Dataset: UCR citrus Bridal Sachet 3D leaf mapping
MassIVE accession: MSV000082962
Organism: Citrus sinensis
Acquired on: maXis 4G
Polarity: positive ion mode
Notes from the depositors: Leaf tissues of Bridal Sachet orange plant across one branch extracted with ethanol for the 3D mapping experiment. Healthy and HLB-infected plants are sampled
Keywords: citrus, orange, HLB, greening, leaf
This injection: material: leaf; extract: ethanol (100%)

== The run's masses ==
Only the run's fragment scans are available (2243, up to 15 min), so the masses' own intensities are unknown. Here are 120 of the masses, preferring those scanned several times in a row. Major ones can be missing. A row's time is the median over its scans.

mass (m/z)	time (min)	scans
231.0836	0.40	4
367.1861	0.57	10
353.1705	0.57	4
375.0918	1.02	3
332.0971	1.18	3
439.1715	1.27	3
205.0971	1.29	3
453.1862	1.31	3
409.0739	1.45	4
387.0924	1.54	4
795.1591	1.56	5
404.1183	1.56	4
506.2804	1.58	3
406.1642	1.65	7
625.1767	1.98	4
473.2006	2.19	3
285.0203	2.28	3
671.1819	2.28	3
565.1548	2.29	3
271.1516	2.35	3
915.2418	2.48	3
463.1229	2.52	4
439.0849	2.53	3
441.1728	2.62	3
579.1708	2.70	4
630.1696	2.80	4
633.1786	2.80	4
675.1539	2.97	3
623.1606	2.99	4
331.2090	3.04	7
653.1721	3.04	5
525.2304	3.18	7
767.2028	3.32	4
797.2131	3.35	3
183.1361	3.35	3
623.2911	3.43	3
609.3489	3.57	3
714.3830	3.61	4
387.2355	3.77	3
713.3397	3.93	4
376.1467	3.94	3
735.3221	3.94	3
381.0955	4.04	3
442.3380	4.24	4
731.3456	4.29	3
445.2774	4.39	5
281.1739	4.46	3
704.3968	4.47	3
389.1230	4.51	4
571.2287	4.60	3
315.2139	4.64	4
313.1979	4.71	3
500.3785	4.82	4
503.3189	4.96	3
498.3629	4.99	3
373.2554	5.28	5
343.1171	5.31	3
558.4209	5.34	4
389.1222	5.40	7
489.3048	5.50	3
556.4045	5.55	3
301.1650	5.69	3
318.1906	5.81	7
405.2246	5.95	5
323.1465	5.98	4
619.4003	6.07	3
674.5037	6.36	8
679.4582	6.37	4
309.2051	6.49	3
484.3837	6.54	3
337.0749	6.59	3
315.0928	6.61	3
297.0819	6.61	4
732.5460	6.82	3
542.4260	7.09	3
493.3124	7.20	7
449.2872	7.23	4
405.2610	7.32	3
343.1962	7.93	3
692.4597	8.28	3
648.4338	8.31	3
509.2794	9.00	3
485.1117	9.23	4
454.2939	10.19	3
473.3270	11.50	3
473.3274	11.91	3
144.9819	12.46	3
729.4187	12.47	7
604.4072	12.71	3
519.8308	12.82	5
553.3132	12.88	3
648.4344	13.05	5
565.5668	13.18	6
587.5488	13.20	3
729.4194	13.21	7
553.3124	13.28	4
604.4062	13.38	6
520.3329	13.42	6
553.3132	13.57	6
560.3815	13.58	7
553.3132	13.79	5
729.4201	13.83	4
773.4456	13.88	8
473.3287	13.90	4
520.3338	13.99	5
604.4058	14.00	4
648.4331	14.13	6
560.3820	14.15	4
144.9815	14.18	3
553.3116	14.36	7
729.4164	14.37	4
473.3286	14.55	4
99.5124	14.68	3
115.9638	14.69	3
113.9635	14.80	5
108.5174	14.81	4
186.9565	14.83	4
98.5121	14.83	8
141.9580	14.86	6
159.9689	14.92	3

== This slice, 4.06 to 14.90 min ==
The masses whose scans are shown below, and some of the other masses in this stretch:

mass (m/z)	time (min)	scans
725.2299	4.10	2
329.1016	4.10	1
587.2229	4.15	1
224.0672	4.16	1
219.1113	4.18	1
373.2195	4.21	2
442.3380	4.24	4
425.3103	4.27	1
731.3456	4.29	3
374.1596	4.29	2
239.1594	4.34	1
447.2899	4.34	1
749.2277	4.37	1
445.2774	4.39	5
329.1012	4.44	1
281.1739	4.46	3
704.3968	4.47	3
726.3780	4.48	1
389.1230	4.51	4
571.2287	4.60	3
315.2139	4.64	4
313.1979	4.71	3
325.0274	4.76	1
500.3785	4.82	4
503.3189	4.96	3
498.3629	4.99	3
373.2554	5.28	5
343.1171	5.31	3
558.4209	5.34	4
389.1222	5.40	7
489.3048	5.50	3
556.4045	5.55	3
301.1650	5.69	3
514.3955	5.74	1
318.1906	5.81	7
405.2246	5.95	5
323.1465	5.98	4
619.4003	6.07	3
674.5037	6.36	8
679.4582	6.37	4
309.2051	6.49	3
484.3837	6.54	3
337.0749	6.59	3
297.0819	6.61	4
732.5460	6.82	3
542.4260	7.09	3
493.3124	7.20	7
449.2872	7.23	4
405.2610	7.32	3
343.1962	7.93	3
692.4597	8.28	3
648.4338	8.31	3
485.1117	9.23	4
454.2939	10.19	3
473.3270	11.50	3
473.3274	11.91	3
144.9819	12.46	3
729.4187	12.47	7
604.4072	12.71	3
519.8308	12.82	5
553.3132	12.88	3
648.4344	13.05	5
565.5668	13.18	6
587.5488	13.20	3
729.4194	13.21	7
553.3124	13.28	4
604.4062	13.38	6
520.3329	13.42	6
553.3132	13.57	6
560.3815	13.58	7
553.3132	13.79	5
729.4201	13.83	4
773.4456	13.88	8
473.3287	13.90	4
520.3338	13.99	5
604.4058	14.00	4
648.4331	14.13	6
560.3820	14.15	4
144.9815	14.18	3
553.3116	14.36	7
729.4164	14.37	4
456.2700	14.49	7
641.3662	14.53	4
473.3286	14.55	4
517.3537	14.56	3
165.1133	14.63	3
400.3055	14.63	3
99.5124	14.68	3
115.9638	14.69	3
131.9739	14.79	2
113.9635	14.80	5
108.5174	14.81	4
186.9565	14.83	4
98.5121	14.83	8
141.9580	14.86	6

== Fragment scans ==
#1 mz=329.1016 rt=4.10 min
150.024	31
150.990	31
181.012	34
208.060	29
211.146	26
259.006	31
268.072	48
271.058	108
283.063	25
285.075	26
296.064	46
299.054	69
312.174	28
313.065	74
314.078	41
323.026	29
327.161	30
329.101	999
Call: Ion C18H17O6+, likely [M+H]+ of C18H16O6; structure open.

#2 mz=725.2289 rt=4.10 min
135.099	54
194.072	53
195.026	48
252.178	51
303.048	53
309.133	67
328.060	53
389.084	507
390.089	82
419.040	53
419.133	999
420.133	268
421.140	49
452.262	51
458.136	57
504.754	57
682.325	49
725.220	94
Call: Ion C33H41O18+, likely [M+H]+ of C33H40O18; structure open. Confidence 0.76.
Ranked candidates for C33H40O18 [M+H]+: Natsudaidain 3-(4-O-3-hydroxy-3-methylglutaroylglucoside), COc1ccc(-c2oc3c(OC)c(OC)c(OC)c(OC)c3c(=O)c2OC2OC(CO)C(OC(=O)CC(C)(O)CC(=O)O)C(O)C2O)cc1OC (0.14) | COc1ccc(-c2oc3c(OC)c(OC)c(OC)c(OC)c3c(=O)c2OC2OC(COC(=O)CC(C)(O)CC(=O)O)C(O)C(O)C2O)cc1OC (0.14) | other (0.72)
Assigned peaks: 725.220 C33H41O18+ precursor | 419.133 C21H23O9+ | 389.084 C19H17O9+ | 309.133 C16H21O6+ | 303.048 C15H11O7+ | 195.026 C9H7O5+

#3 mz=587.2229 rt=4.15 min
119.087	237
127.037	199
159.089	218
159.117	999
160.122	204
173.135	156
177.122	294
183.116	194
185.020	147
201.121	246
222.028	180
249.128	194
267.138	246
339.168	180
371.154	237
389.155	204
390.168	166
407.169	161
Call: Ranked ion formulas (unconfirmed): C29H35N2O11+ 0.10. Low-mass fragments fit 159.117 C12H15+.

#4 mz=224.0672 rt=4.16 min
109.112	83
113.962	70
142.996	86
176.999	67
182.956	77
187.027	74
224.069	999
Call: Ion formula C12H11NNaO2+; adduct and structure open. This ion alone may not settle the call.

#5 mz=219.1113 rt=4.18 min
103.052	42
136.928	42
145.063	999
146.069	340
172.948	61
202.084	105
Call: Ion C12H15N2O2+, likely [M+H]+ of C12H14N2O2; structure open. This scan alone may not settle the call. Confidence 0.78.
Ranked candidates: CNC(=O)Oc1cccc2ccccc12 as [M+NH4]+ (0.08) | Phenylpiracetam, NC(=O)CN1CC(c2ccccc2)CC1=O as [M+H]+ (0.03) | other (0.89)
Assigned peaks: 202.084 C12H12NO2+ (NH3 lost) | 145.063 C10H9O+ (C2H6N2O lost)

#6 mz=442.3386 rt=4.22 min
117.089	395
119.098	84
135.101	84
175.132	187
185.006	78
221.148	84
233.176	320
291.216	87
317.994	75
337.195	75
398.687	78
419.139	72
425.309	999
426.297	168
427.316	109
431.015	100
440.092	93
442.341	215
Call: Best ion formula, uncertain: C21H48NO8+. This scan alone may not settle the call. Confidence 0.72.
Assigned peaks: 442.341 C21H48NO8+ precursor | 425.309 C21H45O8+ (NH3 lost) | 175.132 C9H19O3+ | 135.101 C6H15O3+ | 117.089 C6H13O2+

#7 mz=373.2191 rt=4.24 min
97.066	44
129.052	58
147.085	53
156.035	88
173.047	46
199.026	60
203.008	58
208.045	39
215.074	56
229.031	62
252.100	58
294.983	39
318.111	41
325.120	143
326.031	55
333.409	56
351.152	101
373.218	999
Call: Low-mass fragments fit 97.066 C6H9O+.

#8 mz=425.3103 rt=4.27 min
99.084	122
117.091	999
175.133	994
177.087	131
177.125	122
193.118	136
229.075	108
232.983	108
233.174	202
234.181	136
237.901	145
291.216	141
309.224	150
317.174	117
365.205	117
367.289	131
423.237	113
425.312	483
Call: [M+H]+ of C21H44O8, probably PPG (7), CC(O)COC(C)COC(C)COC(C)COC(C)COC(C)COC(C)CO. Confidence 0.83. Likely class: Organooxygen compounds.
Ranked candidates for C21H44O8 [M+H]+: PPG (7), CC(O)COC(C)COC(C)COC(C)COC(C)COC(C)COC(C)CO (0.83) | other (0.17)
Assigned peaks: 425.312 C21H45O8+ precursor | 309.224 C15H33O6+ | 291.216 C15H31O5+ | 233.174 C12H25O4+ | 177.125 C12H17O+ | 175.133 C9H19O3+ | 117.091 C6H13O2+

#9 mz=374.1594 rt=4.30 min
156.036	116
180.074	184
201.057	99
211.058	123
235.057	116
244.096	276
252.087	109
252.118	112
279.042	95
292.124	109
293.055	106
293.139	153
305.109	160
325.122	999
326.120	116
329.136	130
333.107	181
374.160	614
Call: Mass differences fit CH3NO to 329.136.

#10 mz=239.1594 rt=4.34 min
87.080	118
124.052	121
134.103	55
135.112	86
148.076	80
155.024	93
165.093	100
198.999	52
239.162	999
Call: Best ion formula, uncertain: C12H24NaO3+. This ion alone may not settle the call.

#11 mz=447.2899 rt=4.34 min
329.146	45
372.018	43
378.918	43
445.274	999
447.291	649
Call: Comes out with scan 8, and together they fit one molecule, C21H44O8, as [M+H]+ there and [M+Na]+ here. That would make the ion C21H44NaO8+.

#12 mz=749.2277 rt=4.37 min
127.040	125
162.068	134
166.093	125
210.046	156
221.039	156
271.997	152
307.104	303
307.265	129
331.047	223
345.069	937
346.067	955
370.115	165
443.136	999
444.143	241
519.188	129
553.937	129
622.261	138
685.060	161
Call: Best ion formula, uncertain: C33H42NaO18+. This scan alone may not settle the call. Confidence 0.82.
Assigned peaks: 307.104 C12H19O9+

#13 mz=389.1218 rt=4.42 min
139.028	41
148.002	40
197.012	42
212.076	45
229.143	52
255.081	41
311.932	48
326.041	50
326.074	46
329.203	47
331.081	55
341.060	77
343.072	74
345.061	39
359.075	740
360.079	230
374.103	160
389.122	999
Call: Ion C20H21O8+, likely [M+H]+ of C20H20O8; structure open. Confidence 0.88. Likely class: Flavonoids.
Assigned peaks: 389.122 C20H21O8+ precursor | 359.075 C18H15O8+ (C2H6 lost) | 345.061 C17H13O8+ (C3H8 lost) | 331.081 C17H15O7+ (C3H6O lost) | 255.081 C19H11O+

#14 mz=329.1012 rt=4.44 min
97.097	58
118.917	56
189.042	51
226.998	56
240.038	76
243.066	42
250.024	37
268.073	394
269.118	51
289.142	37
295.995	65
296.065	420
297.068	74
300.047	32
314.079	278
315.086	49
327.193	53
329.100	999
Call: Ion C18H17O6+, likely [M+H]+ of C18H16O6; structure open. Confidence 0.84.
Ranked candidates for C18H16O6 [M+H]+: COc1cc(-c2cc(=O)c3c(O)c(O)c(OC)cc3o2)ccc1C (0.09) | Alnustin, COc1cc2oc(-c3ccccc3)c(OC)c(=O)c2c(O)c1OC (0.08) | COc1cc(OC)c2c(=O)c(O)c(-c3ccccc3)oc2c1OC (0.08) | 4-(4-hydroxyphenyl)-5,6,7-trimethoxychromen-2-one, COc1cc2oc(=O)cc(-c3ccc(O)cc3)c2c(OC)c1OC (0.03) | other (0.72)
Assigned peaks: 329.100 C18H17O6+ precursor | 315.086 C17H15O6+ (CH2 lost) | 243.066 C14H11O4+ (C4H6O2 lost)

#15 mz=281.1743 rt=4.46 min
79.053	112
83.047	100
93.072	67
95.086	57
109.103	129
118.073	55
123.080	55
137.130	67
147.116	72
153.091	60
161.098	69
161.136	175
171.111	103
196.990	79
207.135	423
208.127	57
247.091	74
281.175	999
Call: Ion C16H25O4+, likely [M+H]+ of C16H24O4; structure open.

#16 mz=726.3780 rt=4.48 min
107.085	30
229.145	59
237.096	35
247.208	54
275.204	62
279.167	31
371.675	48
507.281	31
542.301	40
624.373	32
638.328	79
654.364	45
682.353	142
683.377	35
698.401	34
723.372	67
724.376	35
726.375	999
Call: Ion C34H53N7NaO9+, likely [M+Na]+ of C34H53N7O9; structure open. This scan alone may not settle the call. Confidence 0.72.
Assigned peaks: 726.375 C34H53N7NaO9+ precursor | 683.377 C33H52N6NaO8+ (HNCO lost) | 229.145 C13H17N4+ | 107.085 C8H11+

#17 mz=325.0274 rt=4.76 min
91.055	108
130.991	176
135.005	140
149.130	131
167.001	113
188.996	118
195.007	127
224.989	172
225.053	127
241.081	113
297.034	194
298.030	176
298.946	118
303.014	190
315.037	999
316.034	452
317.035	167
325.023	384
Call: Mass differences fit CO to 297.034. Low-mass fragments fit 91.055 C7H7+.

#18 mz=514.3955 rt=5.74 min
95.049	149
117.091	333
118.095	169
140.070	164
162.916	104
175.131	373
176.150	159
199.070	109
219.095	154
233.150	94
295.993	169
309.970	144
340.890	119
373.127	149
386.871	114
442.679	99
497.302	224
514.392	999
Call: Low-mass fragments fit 118.095 C4H12N3O+.

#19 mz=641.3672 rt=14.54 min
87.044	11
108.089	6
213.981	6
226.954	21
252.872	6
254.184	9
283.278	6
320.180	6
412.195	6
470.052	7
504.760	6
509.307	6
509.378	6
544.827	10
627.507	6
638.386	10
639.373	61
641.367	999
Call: Best ion formula, uncertain: C32H58KO10+. This ion alone may not settle the call.

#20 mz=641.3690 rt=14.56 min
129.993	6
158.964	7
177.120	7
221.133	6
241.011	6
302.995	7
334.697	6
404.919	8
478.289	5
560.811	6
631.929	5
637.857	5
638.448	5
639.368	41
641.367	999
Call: Best ion formula, uncertain: C32H58KO10+. This ion alone may not settle the call.

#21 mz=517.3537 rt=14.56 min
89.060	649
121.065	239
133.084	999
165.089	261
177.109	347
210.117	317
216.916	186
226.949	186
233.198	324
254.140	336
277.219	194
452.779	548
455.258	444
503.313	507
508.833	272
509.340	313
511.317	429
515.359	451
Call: Best ion formula, uncertain: C28H51O8+. What was isolated is the M+2 isotope of that ion.

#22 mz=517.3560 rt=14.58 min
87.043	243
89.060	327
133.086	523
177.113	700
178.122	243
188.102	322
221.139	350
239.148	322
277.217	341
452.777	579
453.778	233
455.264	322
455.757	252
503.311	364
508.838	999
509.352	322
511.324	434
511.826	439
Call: Best ion formula, uncertain: C28H51O8+. What was isolated is the M+2 isotope of that ion.

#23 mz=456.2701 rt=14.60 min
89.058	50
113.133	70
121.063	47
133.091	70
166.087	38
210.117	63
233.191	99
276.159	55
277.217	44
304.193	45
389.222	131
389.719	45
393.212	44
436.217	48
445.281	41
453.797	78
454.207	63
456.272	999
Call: Low-mass fragments fit 113.133 C8H17+, 89.058 C4H9O2+. Commonly read as 89.058 (polyethylene glycol unit), though other structures fit.

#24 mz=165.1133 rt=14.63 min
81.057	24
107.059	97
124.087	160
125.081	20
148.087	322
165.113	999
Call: Ion formula C8H13N4+; adduct and structure open. This scan alone may not settle the call. Confidence 0.98.
Assigned peaks: 165.113 C8H13N4+ precursor | 148.087 C8H10N3+ (NH3 lost) | 125.081 C5H9N4+ (C3H4 lost) | 124.087 C6H10N3+ (C2H3N lost) | 107.059 C6H7N2+ (C2H6N2 lost)

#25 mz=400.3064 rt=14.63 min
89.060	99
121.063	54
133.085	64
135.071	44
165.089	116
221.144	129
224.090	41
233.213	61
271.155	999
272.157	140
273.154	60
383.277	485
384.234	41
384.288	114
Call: Best ion formula, uncertain: C22H42NO5+. Confidence 0.86.
Assigned peaks: 383.277 C22H39O5+ (NH3 lost) | 271.155 C14H23O5+ | 165.089 C10H13O2+ | 121.063 C8H9O+

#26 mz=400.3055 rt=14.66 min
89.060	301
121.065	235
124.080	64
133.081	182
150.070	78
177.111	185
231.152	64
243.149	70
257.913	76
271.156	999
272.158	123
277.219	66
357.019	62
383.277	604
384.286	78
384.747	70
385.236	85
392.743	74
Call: Best ion formula, uncertain: C22H42NO5+. Confidence 0.84.
Assigned peaks: 383.277 C22H39O5+ (NH3 lost) | 121.065 C8H9O+

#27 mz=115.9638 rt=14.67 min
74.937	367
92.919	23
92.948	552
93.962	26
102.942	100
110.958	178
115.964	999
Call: Reads as inorganic or metal-containing ion. Confidence 0.80.

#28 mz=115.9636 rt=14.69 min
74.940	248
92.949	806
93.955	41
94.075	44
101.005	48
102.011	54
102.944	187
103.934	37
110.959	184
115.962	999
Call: Reads as inorganic or metal-containing ion. Confidence 0.80.

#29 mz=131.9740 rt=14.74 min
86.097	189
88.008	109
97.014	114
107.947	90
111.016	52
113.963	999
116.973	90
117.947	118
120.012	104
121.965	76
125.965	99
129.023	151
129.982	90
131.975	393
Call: Reads as inorganic or metal-containing ion. This scan alone may not settle the call. Confidence 0.77.

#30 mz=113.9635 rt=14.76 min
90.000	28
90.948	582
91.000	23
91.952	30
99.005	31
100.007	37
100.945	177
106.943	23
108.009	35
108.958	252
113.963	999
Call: Reads as inorganic or metal-containing ion. Confidence 0.80.

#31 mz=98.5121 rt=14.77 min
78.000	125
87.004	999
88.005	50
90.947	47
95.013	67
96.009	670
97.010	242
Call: No confident match or formula.

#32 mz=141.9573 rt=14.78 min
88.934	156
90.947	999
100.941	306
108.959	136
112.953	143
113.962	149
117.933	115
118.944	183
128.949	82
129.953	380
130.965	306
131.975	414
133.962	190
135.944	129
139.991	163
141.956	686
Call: Reads as inorganic or metal-containing ion. This scan alone may not settle the call. Confidence 0.78.

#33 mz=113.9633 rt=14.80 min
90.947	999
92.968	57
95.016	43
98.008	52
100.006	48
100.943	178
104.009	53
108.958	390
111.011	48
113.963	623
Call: Reads as inorganic or metal-containing ion. Confidence 0.80.

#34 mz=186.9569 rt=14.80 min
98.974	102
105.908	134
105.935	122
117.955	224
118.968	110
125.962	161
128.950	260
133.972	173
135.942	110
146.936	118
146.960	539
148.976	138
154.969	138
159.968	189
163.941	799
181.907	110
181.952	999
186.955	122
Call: Reads as inorganic or metal-containing ion. This scan alone may not settle the call. Confidence 0.78.

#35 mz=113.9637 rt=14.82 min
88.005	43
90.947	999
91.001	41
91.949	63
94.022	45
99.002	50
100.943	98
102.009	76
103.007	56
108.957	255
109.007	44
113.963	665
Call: Reads as inorganic or metal-containing ion. Confidence 0.80.

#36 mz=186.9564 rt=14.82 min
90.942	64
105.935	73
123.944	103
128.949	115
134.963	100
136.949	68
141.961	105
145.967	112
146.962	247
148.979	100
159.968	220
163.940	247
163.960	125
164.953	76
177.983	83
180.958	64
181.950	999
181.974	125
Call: Reads as inorganic or metal-containing ion. This scan alone may not settle the call. Confidence 0.78.

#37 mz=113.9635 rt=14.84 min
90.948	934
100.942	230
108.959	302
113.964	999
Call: Reads as inorganic or metal-containing ion. Confidence 0.80.

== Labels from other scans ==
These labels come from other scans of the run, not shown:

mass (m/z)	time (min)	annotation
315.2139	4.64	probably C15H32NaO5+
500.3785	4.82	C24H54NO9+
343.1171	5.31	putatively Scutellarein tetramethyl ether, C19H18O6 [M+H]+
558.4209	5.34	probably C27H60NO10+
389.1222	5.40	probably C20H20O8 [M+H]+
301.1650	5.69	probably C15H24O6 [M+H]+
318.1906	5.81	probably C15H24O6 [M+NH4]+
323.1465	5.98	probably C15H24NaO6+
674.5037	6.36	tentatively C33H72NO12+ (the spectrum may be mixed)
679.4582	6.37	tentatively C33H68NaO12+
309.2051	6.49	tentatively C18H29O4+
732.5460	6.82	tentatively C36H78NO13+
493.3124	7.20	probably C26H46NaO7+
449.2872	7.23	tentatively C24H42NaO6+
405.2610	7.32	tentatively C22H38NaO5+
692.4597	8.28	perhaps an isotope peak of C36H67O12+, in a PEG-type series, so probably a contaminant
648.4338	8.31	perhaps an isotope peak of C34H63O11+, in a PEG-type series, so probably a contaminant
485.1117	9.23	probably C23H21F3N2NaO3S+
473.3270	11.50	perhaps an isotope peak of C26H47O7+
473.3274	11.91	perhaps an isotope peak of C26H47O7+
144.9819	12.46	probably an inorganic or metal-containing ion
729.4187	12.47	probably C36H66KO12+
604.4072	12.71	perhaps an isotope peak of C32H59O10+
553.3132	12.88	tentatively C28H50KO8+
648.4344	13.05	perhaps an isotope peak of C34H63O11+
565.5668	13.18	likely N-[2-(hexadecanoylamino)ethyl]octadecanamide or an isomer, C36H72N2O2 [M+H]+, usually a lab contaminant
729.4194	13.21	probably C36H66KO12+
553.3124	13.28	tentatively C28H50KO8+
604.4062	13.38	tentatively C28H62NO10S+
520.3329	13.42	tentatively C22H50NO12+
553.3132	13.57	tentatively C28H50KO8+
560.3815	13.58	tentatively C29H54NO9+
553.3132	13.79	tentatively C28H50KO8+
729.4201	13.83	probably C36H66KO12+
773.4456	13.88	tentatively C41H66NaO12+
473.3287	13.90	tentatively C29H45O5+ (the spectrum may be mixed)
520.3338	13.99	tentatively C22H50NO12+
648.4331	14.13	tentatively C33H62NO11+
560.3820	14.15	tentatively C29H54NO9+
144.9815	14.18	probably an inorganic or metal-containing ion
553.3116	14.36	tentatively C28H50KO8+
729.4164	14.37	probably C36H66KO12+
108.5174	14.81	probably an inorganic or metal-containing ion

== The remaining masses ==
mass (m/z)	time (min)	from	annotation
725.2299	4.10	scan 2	probably C33H40O18 [M+H]+
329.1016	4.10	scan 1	probably C18H16O6 [M+H]+
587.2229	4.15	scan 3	no label
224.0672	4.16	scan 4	probably C12H11NNaO2+
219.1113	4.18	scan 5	probably C12H14N2O2 [M+H]+
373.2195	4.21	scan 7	no label
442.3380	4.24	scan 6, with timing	probably [M+NH4]+ of the molecule that gives 425.3103 (likely PPG (7)), usually a lab contaminant
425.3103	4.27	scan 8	likely PPG (7), C21H44O8 [M+H]+, usually a lab contaminant
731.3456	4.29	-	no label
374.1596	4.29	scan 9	no label
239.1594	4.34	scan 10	tentatively C12H24NaO3+
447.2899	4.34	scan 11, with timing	probably [M+Na]+ of the molecule that gives 425.3103 (likely PPG (7)), usually a lab contaminant
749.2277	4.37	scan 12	tentatively C33H42NaO18+
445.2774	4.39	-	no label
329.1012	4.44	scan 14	probably C18H16O6 [M+H]+
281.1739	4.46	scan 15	probably C16H24O4 [M+H]+
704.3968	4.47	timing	probably [M+H]+ of the molecule that gives 726.3780 (C34H53N7O9)
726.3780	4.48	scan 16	probably C34H53N7O9 [M+Na]+
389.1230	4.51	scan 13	probably C20H20O8 [M+H]+
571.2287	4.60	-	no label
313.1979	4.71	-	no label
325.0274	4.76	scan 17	no label
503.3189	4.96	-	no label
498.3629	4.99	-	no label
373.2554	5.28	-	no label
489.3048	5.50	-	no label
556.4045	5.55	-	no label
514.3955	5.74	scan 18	no label
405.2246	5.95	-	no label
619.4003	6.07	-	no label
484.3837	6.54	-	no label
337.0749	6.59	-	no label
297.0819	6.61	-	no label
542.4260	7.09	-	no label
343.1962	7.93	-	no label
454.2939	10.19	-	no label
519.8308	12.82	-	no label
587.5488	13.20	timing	probably [M+Na]+ of the molecule that gives 565.5668 (likely N-[2-(hexadecanoylamino)ethyl]octadecanamide or an isomer), usually a lab contaminant
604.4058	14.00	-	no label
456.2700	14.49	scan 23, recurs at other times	no label (perhaps background, or a peak's tail)
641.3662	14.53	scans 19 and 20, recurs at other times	tentatively C32H58KO10+ (perhaps background, or a peak's tail)
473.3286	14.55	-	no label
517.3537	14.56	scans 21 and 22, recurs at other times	perhaps an isotope peak of C28H51O8+ (perhaps background, or a peak's tail)
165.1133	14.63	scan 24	probably C8H13N4+
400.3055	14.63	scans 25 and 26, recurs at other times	tentatively C22H42NO5+ (perhaps background, or a peak's tail)
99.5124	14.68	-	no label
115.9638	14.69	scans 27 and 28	probably an inorganic or metal-containing ion
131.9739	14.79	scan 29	probably an inorganic or metal-containing ion
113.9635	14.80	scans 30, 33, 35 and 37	probably an inorganic or metal-containing ion
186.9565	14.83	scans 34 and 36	probably an inorganic or metal-containing ion
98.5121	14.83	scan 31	no label
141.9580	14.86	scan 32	probably an inorganic or metal-containing ion

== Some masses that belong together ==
- At 4.27 min, 3 masses probably come from one molecule, likely PPG (7) (C21H44O8), usually a lab contaminant: 425.3103 [M+H]+, 447.2899 [M+Na]+ and 442.3380 [M+NH4]+.
- At 4.48 min, 2 masses probably come from one molecule, C34H53N7O9: 726.3780 [M+Na]+ and 704.3968 [M+H]+.
- At 13.18 min, 2 masses probably come from one molecule, likely N-[2-(hexadecanoylamino)ethyl]octadecanamide or an isomer (C36H72N2O2), usually a lab contaminant: 565.5668 [M+H]+ and 587.5488 [M+Na]+.